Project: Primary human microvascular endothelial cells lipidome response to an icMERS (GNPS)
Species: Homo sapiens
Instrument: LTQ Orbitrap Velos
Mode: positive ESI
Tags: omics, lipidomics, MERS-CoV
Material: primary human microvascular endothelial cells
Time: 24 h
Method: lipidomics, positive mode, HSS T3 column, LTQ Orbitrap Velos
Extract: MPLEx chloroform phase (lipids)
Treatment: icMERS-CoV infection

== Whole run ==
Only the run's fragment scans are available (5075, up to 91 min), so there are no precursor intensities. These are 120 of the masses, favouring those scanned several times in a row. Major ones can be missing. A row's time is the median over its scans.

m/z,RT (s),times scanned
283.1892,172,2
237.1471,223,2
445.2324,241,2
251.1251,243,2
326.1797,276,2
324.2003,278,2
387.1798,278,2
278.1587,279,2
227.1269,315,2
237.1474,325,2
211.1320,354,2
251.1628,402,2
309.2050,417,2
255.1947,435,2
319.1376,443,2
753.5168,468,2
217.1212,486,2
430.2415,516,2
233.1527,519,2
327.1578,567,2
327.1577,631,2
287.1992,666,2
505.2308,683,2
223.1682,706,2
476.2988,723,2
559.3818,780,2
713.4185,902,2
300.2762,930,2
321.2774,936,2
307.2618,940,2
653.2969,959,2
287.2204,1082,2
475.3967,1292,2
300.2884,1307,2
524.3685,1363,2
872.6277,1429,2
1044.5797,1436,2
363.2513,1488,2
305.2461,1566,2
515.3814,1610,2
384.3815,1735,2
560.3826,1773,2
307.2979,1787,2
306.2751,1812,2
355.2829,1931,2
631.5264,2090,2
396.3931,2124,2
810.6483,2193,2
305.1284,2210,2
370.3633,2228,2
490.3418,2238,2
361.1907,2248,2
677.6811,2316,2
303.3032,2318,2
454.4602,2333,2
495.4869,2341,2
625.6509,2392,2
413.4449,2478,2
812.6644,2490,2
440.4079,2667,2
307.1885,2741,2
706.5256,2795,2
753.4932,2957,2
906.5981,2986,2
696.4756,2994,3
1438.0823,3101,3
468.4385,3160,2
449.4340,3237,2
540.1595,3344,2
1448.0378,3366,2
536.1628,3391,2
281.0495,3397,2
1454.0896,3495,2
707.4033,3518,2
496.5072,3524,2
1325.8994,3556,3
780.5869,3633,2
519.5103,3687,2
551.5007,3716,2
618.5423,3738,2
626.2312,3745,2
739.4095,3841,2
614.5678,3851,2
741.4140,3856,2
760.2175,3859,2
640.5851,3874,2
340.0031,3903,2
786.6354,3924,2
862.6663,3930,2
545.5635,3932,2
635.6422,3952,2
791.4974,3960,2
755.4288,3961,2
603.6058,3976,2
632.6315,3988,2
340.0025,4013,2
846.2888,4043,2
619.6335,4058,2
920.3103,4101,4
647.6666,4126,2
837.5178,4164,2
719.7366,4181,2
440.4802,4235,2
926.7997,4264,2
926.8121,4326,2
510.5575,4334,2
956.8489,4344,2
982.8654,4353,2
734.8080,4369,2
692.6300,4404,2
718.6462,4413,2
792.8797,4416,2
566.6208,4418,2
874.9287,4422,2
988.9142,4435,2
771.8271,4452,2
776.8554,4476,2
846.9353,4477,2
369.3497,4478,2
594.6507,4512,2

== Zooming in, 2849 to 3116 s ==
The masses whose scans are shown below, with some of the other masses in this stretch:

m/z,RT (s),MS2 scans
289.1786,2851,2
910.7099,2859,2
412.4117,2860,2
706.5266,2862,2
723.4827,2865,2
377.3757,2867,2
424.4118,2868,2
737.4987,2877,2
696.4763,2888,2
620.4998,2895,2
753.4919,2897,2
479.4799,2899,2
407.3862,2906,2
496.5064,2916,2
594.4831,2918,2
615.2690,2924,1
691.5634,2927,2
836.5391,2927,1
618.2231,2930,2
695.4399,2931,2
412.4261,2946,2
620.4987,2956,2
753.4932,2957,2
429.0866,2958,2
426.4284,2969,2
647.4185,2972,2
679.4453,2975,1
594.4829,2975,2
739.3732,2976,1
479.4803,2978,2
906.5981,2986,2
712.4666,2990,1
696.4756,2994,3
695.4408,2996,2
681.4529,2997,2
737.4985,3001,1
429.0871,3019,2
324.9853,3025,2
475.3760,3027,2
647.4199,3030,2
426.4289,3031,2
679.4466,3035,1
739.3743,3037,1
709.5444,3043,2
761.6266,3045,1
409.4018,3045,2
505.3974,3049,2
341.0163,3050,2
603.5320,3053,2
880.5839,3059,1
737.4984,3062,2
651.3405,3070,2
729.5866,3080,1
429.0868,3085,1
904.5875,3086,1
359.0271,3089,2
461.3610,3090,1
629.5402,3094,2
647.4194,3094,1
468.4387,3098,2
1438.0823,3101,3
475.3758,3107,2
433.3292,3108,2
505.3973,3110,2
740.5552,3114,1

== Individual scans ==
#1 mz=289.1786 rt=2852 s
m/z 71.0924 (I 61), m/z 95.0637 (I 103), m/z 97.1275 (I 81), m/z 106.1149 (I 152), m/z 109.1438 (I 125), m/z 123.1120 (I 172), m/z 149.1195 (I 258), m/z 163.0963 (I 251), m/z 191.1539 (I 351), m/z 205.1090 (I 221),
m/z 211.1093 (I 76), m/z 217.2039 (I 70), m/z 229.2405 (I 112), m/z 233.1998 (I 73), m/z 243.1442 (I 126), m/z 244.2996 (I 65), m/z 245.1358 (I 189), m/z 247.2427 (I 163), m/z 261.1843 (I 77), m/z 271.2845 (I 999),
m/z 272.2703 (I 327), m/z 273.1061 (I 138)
Ion formula probably C18H25O3+. This scan alone may not settle the call. Some main peaks are unassigned, so the spectrum may be mixed.

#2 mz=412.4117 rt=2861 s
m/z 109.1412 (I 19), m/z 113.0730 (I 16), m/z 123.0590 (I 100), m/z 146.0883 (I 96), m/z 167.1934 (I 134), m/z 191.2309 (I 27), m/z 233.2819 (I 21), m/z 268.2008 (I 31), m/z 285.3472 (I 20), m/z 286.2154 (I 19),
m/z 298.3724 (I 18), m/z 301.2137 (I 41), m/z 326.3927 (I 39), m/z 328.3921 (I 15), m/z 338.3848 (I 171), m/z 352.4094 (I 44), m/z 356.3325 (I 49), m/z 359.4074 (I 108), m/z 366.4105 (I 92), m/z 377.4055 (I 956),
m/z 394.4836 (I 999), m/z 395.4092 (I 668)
Ion formula probably C26H54NO2+. This scan alone may not settle the call. Some main peaks are unassigned, so the spectrum may be mixed.

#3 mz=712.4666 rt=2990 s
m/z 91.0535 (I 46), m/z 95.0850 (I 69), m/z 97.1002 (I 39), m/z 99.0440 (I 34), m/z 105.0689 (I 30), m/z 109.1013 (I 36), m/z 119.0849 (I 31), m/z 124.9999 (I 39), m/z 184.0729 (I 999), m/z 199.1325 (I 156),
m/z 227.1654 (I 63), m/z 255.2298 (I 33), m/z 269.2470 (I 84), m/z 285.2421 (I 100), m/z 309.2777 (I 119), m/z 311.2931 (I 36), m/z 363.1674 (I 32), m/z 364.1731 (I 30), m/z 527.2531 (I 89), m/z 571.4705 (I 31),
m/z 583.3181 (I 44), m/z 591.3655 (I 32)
Fragments with one fitting formula: 95.0850 C7H11+. Tentative formulas, best first: C42H67NO6P+ 0.27.

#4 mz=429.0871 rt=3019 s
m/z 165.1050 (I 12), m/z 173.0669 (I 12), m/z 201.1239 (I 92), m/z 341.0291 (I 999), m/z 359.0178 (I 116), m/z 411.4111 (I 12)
Reads as siloxane background ion. This scan alone may not settle the call.

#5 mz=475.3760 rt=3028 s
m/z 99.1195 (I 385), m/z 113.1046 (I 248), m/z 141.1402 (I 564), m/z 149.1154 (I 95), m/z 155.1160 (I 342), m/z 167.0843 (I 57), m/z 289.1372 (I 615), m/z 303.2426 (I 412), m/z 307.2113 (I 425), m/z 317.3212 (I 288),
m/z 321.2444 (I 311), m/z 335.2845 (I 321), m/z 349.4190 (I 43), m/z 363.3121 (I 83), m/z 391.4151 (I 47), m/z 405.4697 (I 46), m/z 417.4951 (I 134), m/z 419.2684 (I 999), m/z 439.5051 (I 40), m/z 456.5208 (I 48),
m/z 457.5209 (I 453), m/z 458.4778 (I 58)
Ion formula probably C30H51O4+. This scan alone may not settle the call. Some main peaks are unassigned, so the spectrum may be mixed.

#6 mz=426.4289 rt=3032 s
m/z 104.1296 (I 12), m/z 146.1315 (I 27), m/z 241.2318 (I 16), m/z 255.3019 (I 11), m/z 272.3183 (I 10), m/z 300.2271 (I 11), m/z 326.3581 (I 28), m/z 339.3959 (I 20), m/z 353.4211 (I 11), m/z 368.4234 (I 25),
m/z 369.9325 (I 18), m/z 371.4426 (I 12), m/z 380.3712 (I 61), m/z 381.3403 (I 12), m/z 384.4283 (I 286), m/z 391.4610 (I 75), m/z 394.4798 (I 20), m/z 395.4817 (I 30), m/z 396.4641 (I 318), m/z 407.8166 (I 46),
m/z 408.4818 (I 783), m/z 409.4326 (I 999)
The ion is C27H56NO2+. This scan alone may not settle the call. Some main peaks are unassigned, so the spectrum may be mixed.

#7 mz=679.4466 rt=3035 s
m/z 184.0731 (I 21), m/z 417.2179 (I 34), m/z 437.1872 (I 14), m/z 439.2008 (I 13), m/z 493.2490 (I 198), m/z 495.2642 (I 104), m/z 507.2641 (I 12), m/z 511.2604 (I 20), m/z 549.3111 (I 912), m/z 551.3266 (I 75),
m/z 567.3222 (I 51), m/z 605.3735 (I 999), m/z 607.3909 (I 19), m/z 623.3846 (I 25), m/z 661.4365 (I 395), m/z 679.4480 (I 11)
Precursor loses H2O to 661.4365. Tentative formulas, best first: C42H64O5P+ 0.19.

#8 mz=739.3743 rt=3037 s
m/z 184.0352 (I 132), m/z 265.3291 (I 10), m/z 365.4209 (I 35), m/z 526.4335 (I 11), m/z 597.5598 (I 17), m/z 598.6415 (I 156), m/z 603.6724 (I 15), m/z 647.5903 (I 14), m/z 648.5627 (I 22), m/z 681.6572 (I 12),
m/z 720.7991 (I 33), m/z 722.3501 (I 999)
Precursor loses NH3 to 722.3501. Tentative formulas, best first: C36H59N4O8S2+ 0.27.

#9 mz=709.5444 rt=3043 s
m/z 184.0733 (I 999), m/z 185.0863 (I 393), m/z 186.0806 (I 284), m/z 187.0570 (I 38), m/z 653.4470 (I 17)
Likely formula C37H74NO8P ([M+NH4]+, ion C37H78N2O8P+).
Candidates for C37H74NO8P [M+NH4]+, with the chance of each: 0.07 [CH2-]CCCCCCCCCC(=O)OCC(COP(=O)(O)OCC[N+](C)(C)C)OC(=O)CCCCCCCCCCCCCCCCC; 0.93 none of these
Annotated peaks: 184.0733 C5H15NO4P+

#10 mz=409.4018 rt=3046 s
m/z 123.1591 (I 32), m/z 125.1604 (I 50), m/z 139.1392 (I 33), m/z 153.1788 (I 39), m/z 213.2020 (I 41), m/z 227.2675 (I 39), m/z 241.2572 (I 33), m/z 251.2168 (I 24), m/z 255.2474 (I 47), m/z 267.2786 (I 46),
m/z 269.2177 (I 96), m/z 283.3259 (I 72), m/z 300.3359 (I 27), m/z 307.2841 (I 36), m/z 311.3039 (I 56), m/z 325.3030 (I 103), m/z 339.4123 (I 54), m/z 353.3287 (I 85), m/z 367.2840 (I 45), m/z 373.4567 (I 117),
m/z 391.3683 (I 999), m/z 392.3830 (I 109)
The ion is C27H53O2+. This scan alone may not settle the call. Some main peaks are unassigned, so the spectrum may be mixed.

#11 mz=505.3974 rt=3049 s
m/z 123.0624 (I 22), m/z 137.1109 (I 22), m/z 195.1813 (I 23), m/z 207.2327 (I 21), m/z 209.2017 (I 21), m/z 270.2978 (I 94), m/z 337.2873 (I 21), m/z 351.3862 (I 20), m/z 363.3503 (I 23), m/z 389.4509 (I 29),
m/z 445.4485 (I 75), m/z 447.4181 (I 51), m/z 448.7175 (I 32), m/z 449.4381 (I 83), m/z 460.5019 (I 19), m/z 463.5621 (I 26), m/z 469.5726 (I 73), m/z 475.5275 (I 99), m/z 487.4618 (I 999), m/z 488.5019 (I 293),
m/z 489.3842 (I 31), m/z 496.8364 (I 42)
Ion formula probably C30H53N2O4+. This scan alone may not settle the call.

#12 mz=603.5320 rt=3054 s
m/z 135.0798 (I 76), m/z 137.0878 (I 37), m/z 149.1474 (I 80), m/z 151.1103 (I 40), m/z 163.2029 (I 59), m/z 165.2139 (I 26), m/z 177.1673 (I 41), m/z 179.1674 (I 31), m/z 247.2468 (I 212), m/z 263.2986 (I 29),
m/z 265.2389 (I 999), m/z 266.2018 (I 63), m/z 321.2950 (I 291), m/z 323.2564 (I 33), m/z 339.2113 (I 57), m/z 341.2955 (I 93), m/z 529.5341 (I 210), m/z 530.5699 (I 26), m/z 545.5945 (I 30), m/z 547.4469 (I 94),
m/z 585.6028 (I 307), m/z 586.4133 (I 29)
Ion formula probably C39H71O4+.

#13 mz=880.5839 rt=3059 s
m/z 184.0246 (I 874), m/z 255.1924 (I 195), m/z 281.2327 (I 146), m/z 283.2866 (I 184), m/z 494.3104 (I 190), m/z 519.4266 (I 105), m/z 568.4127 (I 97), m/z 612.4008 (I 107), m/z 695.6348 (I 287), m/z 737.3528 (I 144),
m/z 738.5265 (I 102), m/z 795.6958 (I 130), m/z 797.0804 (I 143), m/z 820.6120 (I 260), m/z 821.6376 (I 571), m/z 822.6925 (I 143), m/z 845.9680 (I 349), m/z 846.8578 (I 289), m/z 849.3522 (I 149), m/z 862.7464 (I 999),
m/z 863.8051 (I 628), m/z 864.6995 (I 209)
Ion formula probably C45H87NO13P+. This scan alone may not settle the call. Some main peaks are unassigned, so the spectrum may be mixed.

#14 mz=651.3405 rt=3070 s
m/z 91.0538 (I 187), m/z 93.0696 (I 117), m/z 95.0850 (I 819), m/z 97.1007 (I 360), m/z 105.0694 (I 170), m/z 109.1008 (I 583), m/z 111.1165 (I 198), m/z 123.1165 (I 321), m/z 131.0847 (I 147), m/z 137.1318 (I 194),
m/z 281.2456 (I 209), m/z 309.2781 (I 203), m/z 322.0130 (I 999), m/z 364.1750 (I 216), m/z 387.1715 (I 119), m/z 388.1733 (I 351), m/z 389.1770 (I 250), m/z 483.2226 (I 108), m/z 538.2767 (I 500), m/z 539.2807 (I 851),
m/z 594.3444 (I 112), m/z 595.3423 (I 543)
Fragments with one fitting formula: 137.1318 C10H17+, 131.0847 C10H11+, 123.1165 C9H15+, 111.1165 C8H15+, 109.1008 C8H13+, 105.0694 C8H9+, 97.1007 C7H13+, 95.0850 C7H11+, 93.0696 C7H9+, 91.0538 C7H7+. Possible markers: 91.0538 (benzyl or tropylium). Tentative formulas, best first: C40H47N2O6+ 0.08.

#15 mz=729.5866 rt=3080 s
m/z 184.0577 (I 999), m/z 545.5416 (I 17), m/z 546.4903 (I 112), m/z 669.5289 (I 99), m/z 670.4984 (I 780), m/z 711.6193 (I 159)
Ion formula probably C41H82N2O6P+. This scan alone may not settle the call. Some main peaks are unassigned, so the spectrum may be mixed.

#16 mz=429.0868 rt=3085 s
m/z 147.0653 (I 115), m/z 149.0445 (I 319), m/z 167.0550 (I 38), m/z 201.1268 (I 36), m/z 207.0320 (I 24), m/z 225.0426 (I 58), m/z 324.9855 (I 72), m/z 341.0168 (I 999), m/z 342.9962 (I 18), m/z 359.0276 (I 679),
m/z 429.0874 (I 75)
Reads as siloxane background ion.

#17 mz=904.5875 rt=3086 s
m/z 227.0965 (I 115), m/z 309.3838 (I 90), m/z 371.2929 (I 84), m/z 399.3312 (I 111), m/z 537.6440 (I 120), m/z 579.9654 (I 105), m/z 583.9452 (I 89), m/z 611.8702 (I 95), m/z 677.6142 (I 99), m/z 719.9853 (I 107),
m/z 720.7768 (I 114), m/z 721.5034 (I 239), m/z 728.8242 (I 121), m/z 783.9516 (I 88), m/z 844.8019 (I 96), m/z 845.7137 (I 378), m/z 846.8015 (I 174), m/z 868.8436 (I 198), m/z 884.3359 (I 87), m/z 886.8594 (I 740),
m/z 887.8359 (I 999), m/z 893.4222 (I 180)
Ion formula probably C47H87NO13P+. Some main peaks are unassigned, so the spectrum may be mixed.

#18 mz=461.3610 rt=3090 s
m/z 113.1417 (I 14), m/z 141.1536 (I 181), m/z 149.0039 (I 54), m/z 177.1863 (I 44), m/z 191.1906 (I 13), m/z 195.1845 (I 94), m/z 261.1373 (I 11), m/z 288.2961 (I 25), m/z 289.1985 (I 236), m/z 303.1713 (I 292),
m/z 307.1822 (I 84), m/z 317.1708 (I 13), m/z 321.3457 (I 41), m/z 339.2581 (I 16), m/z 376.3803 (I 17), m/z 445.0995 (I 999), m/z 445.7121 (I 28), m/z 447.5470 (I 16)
Ion formula probably C29H49O4+. This scan alone may not settle the call. Some main peaks are unassigned, so the spectrum may be mixed.

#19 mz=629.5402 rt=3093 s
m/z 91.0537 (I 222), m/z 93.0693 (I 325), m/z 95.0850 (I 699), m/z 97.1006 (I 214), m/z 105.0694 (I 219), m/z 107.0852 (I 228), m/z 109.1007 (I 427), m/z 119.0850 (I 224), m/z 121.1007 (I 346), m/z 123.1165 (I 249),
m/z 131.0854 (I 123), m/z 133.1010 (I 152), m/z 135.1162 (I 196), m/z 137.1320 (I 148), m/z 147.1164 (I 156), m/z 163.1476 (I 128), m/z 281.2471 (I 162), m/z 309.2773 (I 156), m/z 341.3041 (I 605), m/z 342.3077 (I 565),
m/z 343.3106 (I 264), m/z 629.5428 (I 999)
Fragments with one fitting formula: 163.1476 C12H19+, 147.1164 C11H15+, 137.1320 C10H17+, 135.1162 C10H15+, 133.1010 C10H13+, 131.0854 C10H11+, 123.1165 C9H15+, 121.1007 C9H13+, 119.0850 C9H11+, 109.1007 C8H13+, 107.0852 C8H11+, 105.0694 C8H9+, 97.1006 C7H13+, 95.0850 C7H11+, 93.0693 C7H9+, 91.0537 C7H7+. Possible markers: 91.0537 (benzyl or tropylium).

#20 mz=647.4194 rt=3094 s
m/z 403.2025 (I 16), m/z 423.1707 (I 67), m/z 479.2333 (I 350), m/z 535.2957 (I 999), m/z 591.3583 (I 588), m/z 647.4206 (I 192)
Precursor loses C4H8 to 591.3583. Tentative formulas, best first: C30H63O14+ 0.55. Top candidate: [M+H]+ of C30H62O14. If C30H63O14+: fragments: 591.3583 C26H55O14+, 535.2957 C22H47O14+, 479.2333 C18H39O14+, 423.1707 C14H31O14+.

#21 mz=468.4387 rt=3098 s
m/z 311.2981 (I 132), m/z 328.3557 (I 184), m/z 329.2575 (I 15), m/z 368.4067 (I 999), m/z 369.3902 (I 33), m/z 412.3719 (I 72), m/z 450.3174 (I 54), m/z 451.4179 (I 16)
The ion is C29H58NO3+. This scan alone may not settle the call.

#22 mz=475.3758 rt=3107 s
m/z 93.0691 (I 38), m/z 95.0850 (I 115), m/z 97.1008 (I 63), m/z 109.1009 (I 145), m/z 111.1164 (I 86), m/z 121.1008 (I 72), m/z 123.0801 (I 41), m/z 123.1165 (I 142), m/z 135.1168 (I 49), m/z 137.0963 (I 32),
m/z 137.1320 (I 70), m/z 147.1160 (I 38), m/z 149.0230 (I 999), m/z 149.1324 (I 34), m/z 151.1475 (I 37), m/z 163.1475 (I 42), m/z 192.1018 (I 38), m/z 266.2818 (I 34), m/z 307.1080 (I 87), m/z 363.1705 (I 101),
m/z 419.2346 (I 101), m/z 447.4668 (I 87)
Likely formula C30H50O4 ([M+H]+, ion C30H51O4+). Class: Benzene and substituted derivatives.
Candidates for C30H50O4 [M+H]+, with the chance of each: 0.08 Diundecyl phthalate, CCCCCCCCCCCOC(=O)c1ccccc1C(=O)OCCCCCCCCCCC; 0.06 2-docosoxycarbonylbenzoic acid, CCCCCCCCCCCCCCCCCCCCCCOC(=O)c1ccccc1C(=O)O; 0.86 none of these
Annotated peaks: 95.0850 C7H11+; 97.1008 C7H13+; 109.1009 C8H13+; 111.1164 C8H15+; 121.1008 C9H13+; 123.0801 C8H11O+; 123.1165 C9H15+; 135.1168 C10H15+; 137.1320 C10H17+; 149.0230 C8H5O3+; 163.1475 C12H19+

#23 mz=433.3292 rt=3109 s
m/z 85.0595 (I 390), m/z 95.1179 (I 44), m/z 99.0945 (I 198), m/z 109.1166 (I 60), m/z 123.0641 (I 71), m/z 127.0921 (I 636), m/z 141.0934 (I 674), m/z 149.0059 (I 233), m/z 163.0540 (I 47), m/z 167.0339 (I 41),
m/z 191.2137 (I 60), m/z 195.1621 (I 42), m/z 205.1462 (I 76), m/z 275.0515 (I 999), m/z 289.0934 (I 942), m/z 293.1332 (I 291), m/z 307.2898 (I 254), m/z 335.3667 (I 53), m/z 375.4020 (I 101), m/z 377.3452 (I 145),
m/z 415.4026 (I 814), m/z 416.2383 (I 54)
Ion formula probably C27H45O4+. Some main peaks are unassigned, so the spectrum may be mixed.

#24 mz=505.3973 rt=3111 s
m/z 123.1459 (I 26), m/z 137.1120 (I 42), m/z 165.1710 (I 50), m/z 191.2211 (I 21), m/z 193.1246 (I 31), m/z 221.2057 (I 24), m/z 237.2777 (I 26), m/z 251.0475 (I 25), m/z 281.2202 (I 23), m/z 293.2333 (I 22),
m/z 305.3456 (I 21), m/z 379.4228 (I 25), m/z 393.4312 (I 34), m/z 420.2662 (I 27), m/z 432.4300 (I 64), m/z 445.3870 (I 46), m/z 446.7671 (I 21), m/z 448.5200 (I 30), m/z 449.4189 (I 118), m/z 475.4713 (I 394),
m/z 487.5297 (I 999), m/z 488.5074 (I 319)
Ion formula probably C30H53N2O4+. This scan alone may not settle the call. Some main peaks are unassigned, so the spectrum may be mixed.

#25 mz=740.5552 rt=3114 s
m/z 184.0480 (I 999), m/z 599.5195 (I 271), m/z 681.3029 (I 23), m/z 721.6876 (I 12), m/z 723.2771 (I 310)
Ion formula probably C42H79NO7P+. This scan alone may not settle the call.

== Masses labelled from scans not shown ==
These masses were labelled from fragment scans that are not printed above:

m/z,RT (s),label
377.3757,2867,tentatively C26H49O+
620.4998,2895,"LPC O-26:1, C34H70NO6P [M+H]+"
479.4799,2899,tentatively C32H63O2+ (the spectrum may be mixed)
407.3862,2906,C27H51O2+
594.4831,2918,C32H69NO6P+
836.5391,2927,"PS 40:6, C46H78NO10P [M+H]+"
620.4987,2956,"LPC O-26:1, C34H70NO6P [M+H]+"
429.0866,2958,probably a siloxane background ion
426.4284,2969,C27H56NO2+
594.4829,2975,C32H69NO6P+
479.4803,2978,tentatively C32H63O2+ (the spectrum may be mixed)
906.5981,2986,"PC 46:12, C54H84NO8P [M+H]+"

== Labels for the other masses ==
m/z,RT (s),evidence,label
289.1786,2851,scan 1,tentatively C18H25O3+ (the spectrum may be mixed)
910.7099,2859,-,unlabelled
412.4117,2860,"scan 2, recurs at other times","tentatively C26H54NO2+ (the spectrum may be mixed) (perhaps background, or a peak's tail)"
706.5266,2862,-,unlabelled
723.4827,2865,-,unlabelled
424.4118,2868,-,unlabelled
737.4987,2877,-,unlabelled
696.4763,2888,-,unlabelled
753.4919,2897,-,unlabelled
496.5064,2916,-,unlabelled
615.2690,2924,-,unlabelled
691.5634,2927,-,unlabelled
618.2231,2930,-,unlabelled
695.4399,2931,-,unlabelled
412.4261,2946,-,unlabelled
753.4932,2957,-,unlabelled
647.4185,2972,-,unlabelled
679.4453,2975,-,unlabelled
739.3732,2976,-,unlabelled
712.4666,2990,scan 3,unlabelled
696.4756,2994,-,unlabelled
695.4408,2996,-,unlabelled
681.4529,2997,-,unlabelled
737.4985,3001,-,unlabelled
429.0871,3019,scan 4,probably a siloxane background ion
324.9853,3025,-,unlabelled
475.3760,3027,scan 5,tentatively C30H51O4+ (the spectrum may be mixed)
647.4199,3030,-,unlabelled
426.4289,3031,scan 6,probably C27H56NO2+ (the spectrum may be mixed)
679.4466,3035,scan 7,unlabelled
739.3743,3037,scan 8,unlabelled
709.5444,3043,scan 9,probably C37H74NO8P [M+NH4]+
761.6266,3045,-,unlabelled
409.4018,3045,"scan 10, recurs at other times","probably C27H53O2+ (the spectrum may be mixed) (perhaps background, or a peak's tail)"
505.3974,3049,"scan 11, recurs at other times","tentatively C30H53N2O4+ (perhaps background, or a peak's tail)"
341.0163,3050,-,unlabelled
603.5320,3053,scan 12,tentatively C39H71O4+
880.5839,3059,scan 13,tentatively C45H87NO13P+ (the spectrum may be mixed)
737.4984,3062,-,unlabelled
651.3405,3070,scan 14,unlabelled
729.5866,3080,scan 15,tentatively C41H82N2O6P+ (the spectrum may be mixed)
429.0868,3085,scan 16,probably a siloxane background ion
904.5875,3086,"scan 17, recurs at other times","tentatively C47H87NO13P+ (the spectrum may be mixed) (perhaps background, or a peak's tail)"
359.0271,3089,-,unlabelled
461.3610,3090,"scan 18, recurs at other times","tentatively C29H49O4+ (the spectrum may be mixed) (perhaps background, or a peak's tail)"
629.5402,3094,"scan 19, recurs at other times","unlabelled (perhaps background, or a peak's tail)"
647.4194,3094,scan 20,unlabelled
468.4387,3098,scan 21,probably C29H58NO3+
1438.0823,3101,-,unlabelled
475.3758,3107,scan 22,probably C30H50O4 [M+H]+
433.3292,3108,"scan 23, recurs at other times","tentatively C27H45O4+ (the spectrum may be mixed) (perhaps background, or a peak's tail)"
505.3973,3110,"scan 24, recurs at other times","tentatively C30H53N2O4+ (the spectrum may be mixed) (perhaps background, or a peak's tail)"
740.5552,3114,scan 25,tentatively C42H79NO7P+